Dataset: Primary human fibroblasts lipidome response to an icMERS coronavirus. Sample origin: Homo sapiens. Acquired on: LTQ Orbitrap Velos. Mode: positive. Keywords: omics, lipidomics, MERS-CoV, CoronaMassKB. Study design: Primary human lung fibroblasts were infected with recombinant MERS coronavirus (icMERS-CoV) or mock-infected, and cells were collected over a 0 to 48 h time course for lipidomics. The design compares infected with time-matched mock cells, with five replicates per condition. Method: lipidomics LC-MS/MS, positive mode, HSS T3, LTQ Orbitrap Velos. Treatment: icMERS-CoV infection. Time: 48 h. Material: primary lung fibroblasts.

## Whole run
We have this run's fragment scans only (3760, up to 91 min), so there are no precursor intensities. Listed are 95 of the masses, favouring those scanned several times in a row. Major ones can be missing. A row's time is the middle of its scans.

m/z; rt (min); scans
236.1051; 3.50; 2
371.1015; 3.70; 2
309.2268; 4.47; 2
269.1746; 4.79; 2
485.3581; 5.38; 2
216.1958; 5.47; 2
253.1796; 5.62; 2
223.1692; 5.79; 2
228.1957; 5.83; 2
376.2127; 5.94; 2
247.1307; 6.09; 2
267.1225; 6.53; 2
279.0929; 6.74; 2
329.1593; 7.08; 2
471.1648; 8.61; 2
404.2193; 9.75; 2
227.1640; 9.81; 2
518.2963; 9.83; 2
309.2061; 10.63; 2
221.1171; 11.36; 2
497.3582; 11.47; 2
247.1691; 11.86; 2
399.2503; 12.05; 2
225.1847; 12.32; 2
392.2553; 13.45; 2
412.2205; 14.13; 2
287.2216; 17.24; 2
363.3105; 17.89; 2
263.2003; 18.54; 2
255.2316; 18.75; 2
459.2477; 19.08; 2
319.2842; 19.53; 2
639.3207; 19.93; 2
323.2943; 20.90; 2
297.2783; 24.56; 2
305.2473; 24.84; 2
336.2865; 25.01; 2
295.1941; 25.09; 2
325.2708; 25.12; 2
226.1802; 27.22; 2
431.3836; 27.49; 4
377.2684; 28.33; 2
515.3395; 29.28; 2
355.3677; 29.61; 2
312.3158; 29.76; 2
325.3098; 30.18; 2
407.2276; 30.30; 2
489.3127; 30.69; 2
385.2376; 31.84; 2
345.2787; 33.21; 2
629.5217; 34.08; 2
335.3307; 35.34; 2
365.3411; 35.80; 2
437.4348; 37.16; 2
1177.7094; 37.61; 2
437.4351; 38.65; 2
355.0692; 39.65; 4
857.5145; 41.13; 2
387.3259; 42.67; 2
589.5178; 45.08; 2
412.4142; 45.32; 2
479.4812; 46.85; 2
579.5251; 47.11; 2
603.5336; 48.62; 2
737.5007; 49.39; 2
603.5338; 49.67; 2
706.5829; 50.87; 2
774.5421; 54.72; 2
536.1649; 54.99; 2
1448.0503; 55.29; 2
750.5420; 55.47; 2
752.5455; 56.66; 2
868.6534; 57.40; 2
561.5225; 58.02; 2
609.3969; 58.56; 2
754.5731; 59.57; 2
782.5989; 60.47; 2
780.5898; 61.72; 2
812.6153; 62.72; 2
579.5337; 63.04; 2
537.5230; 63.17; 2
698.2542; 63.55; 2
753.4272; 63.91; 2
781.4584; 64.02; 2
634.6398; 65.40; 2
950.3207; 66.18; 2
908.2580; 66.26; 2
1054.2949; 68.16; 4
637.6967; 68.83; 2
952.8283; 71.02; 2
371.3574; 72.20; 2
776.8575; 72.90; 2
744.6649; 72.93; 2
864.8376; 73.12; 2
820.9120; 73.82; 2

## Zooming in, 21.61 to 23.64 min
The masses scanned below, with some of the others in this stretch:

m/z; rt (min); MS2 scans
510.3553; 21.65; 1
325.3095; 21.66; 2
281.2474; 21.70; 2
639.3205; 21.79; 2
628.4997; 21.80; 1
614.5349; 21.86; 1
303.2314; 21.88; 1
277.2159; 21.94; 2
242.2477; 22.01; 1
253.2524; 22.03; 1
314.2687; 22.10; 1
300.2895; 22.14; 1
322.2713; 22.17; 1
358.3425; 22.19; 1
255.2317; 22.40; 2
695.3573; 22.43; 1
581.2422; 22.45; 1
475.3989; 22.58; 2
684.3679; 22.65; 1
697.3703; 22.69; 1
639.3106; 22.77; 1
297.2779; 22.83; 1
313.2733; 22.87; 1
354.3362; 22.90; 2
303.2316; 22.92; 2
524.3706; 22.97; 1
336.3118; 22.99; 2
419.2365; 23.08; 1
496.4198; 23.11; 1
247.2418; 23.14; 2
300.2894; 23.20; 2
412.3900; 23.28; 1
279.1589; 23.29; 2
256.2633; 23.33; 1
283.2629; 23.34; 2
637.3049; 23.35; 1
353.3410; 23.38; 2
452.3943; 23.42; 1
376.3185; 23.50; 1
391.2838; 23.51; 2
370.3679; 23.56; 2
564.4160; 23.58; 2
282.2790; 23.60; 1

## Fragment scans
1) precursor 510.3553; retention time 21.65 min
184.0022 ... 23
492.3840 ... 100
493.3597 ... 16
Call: Ion formula probably C25H53NO7P+. Much of the strong signal is not assigned to this ion.

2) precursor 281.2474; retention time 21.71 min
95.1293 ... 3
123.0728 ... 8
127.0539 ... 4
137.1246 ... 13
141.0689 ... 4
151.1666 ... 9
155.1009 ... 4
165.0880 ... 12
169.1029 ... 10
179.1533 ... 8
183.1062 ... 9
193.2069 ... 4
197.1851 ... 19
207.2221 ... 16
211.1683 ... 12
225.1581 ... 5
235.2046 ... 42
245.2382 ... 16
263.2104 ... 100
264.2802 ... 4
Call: Ion formula probably C18H33O2+. Much of the strong signal is not assigned to this ion.

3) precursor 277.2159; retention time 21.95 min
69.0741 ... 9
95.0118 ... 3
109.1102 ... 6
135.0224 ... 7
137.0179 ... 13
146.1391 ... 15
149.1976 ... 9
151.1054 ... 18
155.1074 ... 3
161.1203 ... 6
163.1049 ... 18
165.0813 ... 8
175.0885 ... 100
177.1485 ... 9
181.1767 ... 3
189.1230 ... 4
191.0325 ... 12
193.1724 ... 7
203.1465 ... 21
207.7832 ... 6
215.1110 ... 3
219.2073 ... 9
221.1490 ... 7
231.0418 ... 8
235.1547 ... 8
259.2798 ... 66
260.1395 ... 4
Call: Ion formula C18H29O2+; adduct and structure open. A better scan would help confirm this. Much of the strong signal is not assigned to this ion.

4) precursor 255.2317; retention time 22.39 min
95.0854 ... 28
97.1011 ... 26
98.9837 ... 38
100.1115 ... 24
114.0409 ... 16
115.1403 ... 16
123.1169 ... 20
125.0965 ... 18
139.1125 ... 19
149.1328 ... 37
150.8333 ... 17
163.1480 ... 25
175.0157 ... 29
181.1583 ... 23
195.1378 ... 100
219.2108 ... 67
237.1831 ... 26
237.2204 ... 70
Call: Ion formula probably C16H31O2+.

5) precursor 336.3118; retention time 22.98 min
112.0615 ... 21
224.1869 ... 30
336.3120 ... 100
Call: [M+H]+ of C19H37N5; best candidate, uncertain: CC(C)(C)CC(C)(C)Nc1ncnc(NC(C)(C)CC(C)(C)C)n1. Likely class: Triazines.
Candidates for C19H37N5 [M+H]+, with the chance of each: CC(C)(C)CC(C)(C)Nc1ncnc(NC(C)(C)CC(C)(C)C)n1: 0.51; 2-N,4-N-bis(2-ethylhexyl)-1,3,5-triazine-2,4-diamine, CCCCC(CC)CNc1ncnc(NCC(CC)CCCC)n1: 0.06; CCC(C)(C)C(C)(C)Nc1ncnc(NC(C)(C)C(C)(C)CC)n1: 0.03; not listed: 0.40
Fragment ions: 224.1869 = C11H22N5+ loss of C8H16; 336.3120 = precursor

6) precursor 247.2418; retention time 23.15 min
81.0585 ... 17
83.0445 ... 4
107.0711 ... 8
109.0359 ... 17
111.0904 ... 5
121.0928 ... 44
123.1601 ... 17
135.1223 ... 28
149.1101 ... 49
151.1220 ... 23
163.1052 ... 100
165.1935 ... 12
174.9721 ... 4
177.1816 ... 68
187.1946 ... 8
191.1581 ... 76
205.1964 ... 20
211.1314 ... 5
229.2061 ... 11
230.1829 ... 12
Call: Ion formula C18H31+; adduct and structure open. A better scan would help confirm this. Much of the strong signal is not assigned to this ion.

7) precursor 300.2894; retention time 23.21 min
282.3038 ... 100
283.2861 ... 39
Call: Ion C18H38NO2+, likely [M+H]+ of C18H37NO2; structure open. Much of the strong signal is not assigned to this ion.

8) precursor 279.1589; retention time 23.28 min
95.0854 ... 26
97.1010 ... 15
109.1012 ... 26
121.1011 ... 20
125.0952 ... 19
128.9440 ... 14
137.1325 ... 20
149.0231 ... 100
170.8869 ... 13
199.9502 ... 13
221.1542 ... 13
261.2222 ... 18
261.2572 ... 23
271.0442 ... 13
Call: Ion C16H23O4+, likely [M+H]+ of C16H22O4; structure open. Likely class: Benzene and substituted derivatives.
Candidates for C16H22O4 [M+H]+, with the chance of each: Dibutyl phthalate, CCCCOC(=O)c1ccccc1C(=O)OCCCC: 0.10; Octyl hydrogen phthalate, CCCCCCCCOC(=O)c1ccccc1C(=O)O: 0.03; not listed: 0.87
Fragment ions: 95.0854 = C7H11+ loss of C9H12O4; 97.1010 = C7H13+ loss of C9H10O4; 109.1012 = C8H13+ loss of C8H10O4; 121.1011 = C9H13+ loss of C7H10O4; 125.0952 = C8H13O+ loss of C8H10O3; 137.1325 = C10H17+ loss of C6H6O4; 149.0231 = C8H5O3+ loss of C8H18O; 221.1542 = C14H21O2+ loss of C2H2O2

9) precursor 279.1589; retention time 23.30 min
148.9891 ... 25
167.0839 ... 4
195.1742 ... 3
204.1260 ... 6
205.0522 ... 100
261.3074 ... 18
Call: Ion formula C16H23O4+; adduct and structure open. A better scan would help confirm this. Much of the strong signal is not assigned to this ion.

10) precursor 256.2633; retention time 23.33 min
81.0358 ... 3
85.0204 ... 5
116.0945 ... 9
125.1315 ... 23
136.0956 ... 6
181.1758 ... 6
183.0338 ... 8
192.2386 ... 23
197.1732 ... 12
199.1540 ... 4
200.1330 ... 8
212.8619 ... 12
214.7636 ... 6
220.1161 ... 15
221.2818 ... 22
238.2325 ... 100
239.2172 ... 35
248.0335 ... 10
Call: Ion formula probably C16H34NO+. A better scan would help confirm this. Much of the strong signal is not assigned to this ion.

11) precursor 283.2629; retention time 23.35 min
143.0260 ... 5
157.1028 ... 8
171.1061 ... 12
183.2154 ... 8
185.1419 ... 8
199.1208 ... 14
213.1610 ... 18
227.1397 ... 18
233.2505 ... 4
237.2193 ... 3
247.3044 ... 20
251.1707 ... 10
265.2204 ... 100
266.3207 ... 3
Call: Ion formula probably C18H35O2+. Much of the strong signal is not assigned to this ion.

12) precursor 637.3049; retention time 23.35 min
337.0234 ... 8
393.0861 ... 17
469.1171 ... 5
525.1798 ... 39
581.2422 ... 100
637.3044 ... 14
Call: Ion formula probably C33H51O8P2+. Another ion of the same compound would help confirm this.
Fragment ions: 337.0234 = C11H15O8P2+; 393.0861 = C15H23O8P2+; 469.1171 = C21H27O8P2+ loss of C12H24; 525.1798 = C25H35O8P2+ loss of C8H16; 581.2422 = C29H43O8P2+ loss of C4H8; 637.3044 = precursor

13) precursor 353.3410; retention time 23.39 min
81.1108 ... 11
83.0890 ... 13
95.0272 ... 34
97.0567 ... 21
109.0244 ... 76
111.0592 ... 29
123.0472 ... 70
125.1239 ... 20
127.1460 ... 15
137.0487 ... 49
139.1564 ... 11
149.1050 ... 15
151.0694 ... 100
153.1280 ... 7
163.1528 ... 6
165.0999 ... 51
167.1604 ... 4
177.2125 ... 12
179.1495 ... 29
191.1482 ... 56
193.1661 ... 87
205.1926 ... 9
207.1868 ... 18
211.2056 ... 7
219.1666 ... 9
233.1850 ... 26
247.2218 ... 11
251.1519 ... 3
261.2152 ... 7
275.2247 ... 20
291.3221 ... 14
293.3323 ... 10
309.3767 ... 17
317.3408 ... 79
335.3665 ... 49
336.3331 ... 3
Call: Ion formula C23H45O2+; adduct and structure open. A better scan would help confirm this. Much of the strong signal is not assigned to this ion.

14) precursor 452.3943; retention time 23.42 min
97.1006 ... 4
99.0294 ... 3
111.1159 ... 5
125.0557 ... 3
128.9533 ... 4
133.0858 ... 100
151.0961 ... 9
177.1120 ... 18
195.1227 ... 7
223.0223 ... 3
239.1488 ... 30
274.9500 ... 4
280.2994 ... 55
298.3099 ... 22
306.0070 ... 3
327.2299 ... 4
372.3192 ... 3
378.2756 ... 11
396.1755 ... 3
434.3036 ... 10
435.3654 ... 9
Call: [M+NH4]+ of C24H50O6; probably CCCCCCCCCCCCCCOCCOCCOCCOCCOCCO or a near isomer. Likely class: Organooxygen compounds.
Fragment ions: 97.1006 = C7H13+; 111.1159 = C8H15+; 151.0961 = C6H15O4+; 195.1227 = C8H19O5+; 239.1488 = C10H23O6+

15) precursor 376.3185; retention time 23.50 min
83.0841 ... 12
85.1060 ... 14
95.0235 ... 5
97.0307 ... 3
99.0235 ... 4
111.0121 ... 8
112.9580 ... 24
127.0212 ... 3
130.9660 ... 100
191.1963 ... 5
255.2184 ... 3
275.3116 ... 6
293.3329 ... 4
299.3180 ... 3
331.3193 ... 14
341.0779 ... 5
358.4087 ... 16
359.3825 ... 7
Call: Ion formula C22H43NNaO2+; adduct and structure open. Another ion of the same compound would help confirm this. Much of the strong signal is not assigned to this ion.

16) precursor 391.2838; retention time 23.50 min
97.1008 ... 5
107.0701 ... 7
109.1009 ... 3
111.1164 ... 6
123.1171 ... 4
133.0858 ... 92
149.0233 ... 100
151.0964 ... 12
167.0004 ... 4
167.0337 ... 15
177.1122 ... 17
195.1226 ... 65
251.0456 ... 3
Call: Ion formula probably C24H39O4+.
Fragment ions: 97.1008 = C7H13+; 107.0701 = C4H11O3+; 111.1164 = C8H15+; 123.1171 = C9H15+; 149.0233 = C8H5O3+; 151.0964 = C6H15O4+; 167.0337 = C8H7O4+

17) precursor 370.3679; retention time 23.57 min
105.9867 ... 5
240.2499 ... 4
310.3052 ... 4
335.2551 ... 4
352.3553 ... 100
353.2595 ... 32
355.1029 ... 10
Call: Ion formula probably C23H48NO2+.
Fragment ions: 352.3553 = C23H46NO+ loss of H2O

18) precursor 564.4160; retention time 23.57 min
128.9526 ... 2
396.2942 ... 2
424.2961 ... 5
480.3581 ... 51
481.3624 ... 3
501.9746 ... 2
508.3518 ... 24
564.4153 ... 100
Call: Ion formula probably C35H54N3O3+.
Fragment ions: 424.2961 = C26H38N3O2+ loss of C9H16O; 480.3581 = C30H46N3O2+ loss of C5H8O; 508.3518 = C31H46N3O3+ loss of C4H8; 564.4153 = precursor

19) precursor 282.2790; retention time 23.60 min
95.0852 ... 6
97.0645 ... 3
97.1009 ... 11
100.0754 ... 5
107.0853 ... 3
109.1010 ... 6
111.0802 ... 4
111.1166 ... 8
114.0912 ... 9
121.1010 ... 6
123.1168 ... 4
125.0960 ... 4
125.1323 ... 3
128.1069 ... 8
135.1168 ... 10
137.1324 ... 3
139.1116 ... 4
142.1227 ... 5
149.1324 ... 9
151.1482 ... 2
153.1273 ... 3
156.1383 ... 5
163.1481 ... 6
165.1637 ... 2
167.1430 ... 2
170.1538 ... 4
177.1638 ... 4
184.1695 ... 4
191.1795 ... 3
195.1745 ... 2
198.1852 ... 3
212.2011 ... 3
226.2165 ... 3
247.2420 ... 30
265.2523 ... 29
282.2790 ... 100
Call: A weak lead: FA 18:1 amide, C18H35NO, [M+H]+.
Fragment ions: 95.0852 = C7H11+ loss of C11H25NO; 97.0645 = C6H9O+ loss of C12H27N; 97.1009 = C7H13+ loss of C11H23NO; 100.0754 = C5H10NO+ loss of C13H26; 107.0853 = C8H11+; 109.1010 = C8H13+ loss of C10H23NO; 111.0802 = C7H11O+ loss of C11H25N; 111.1166 = C8H15+ loss of C10H21NO; 114.0912 = C6H12NO+ loss of C12H24; 121.1010 = C9H13+; 123.1168 = C9H15+ loss of C9H21NO; 125.0960 = C8H13O+ loss of C10H23N; 125.1323 = C9H17+ loss of C9H19NO; 128.1069 = C7H14NO+ loss of C11H22; 135.1168 = C10H15+; 137.1324 = C10H17+ loss of C8H19NO; 139.1116 = C9H15O+ loss of C9H21N; 142.1227 = C8H16NO+ loss of C10H20; 149.1324 = C11H17+; 151.1482 = C11H19+ loss of C7H17NO; 153.1273 = C10H17O+ loss of C8H19N; 156.1383 = C9H18NO+ loss of C9H18; 165.1637 = C12H21+ loss of C6H15NO; 167.1430 = C11H19O+ loss of C7H17N; 170.1538 = C10H20NO+ loss of C8H16; 184.1695 = C11H22NO+ loss of C7H14; 195.1745 = C13H23O+ loss of C5H13N; 198.1852 = C12H24NO+ loss of C6H12; 212.2011 = C13H26NO+ loss of C5H10; 226.2165 = C14H28NO+ loss of C4H8; 247.2420 = C18H31+ loss of H2O + NH3; 265.2523 = C18H33O+ loss of NH3; 282.2790 = precursor

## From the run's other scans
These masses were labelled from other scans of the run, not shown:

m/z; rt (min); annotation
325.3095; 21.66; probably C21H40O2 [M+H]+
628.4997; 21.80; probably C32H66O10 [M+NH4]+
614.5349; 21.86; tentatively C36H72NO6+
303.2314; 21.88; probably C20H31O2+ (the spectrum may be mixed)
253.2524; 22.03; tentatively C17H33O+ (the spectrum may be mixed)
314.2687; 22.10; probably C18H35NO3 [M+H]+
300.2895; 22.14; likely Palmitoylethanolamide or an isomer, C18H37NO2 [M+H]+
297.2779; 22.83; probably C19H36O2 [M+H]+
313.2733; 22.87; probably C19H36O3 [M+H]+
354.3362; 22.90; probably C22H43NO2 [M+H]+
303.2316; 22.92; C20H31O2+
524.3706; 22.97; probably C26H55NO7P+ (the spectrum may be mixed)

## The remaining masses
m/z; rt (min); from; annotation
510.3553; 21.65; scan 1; tentatively C25H53NO7P+ (the spectrum may be mixed)
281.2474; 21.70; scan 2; tentatively C18H33O2+ (the spectrum may be mixed)
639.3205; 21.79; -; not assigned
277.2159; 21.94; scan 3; probably C18H29O2+ (the spectrum may be mixed)
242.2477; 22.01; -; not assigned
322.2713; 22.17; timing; probably [M+Na]+ of the molecule that gives 300.2895 (likely Palmitoylethanolamide or an isomer)
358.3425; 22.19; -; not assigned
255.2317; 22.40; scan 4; tentatively C16H31O2+
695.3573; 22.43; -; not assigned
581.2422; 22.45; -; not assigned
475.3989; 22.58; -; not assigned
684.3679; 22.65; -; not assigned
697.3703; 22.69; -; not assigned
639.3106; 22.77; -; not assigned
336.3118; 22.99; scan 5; tentatively CC(C)(C)CC(C)(C)Nc1ncnc(NC(C)(C)CC(C)(C)C)n1, C19H37N5 [M+H]+, usually a lab contaminant
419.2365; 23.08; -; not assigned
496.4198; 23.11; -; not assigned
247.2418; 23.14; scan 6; probably C18H31+ (the spectrum may be mixed)
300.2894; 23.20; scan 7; probably C18H37NO2 [M+H]+ (the spectrum may be mixed)
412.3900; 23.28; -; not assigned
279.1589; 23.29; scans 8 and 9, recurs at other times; probably C16H22O4 [M+H]+ (perhaps background, or a peak's tail)
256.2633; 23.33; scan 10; tentatively C16H34NO+ (the spectrum may be mixed)
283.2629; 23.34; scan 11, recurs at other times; tentatively C18H35O2+ (the spectrum may be mixed) (perhaps background, or a peak's tail)
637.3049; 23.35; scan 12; tentatively C33H51O8P2+
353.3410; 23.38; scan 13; probably C23H45O2+ (the spectrum may be mixed)
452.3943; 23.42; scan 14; likely CCCCCCCCCCCCCCOCCOCCOCCOCCOCCO or an isomer, C24H50O6 [M+NH4]+, usually a lab contaminant
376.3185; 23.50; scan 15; probably C22H43NNaO2+ (the spectrum may be mixed)
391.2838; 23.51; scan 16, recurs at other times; tentatively C24H39O4+ (perhaps background, or a peak's tail)
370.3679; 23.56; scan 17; tentatively C23H48NO2+
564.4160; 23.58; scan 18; tentatively C35H54N3O3+
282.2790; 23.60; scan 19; tentatively FA 18:1 amide, C18H35NO [M+H]+, usually a lab contaminant

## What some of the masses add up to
- At 22.14 min, 2 masses probably come from one molecule, likely Palmitoylethanolamide or an isomer (C18H37NO2): 300.2895 [M+H]+ and 322.2713 [M+Na]+.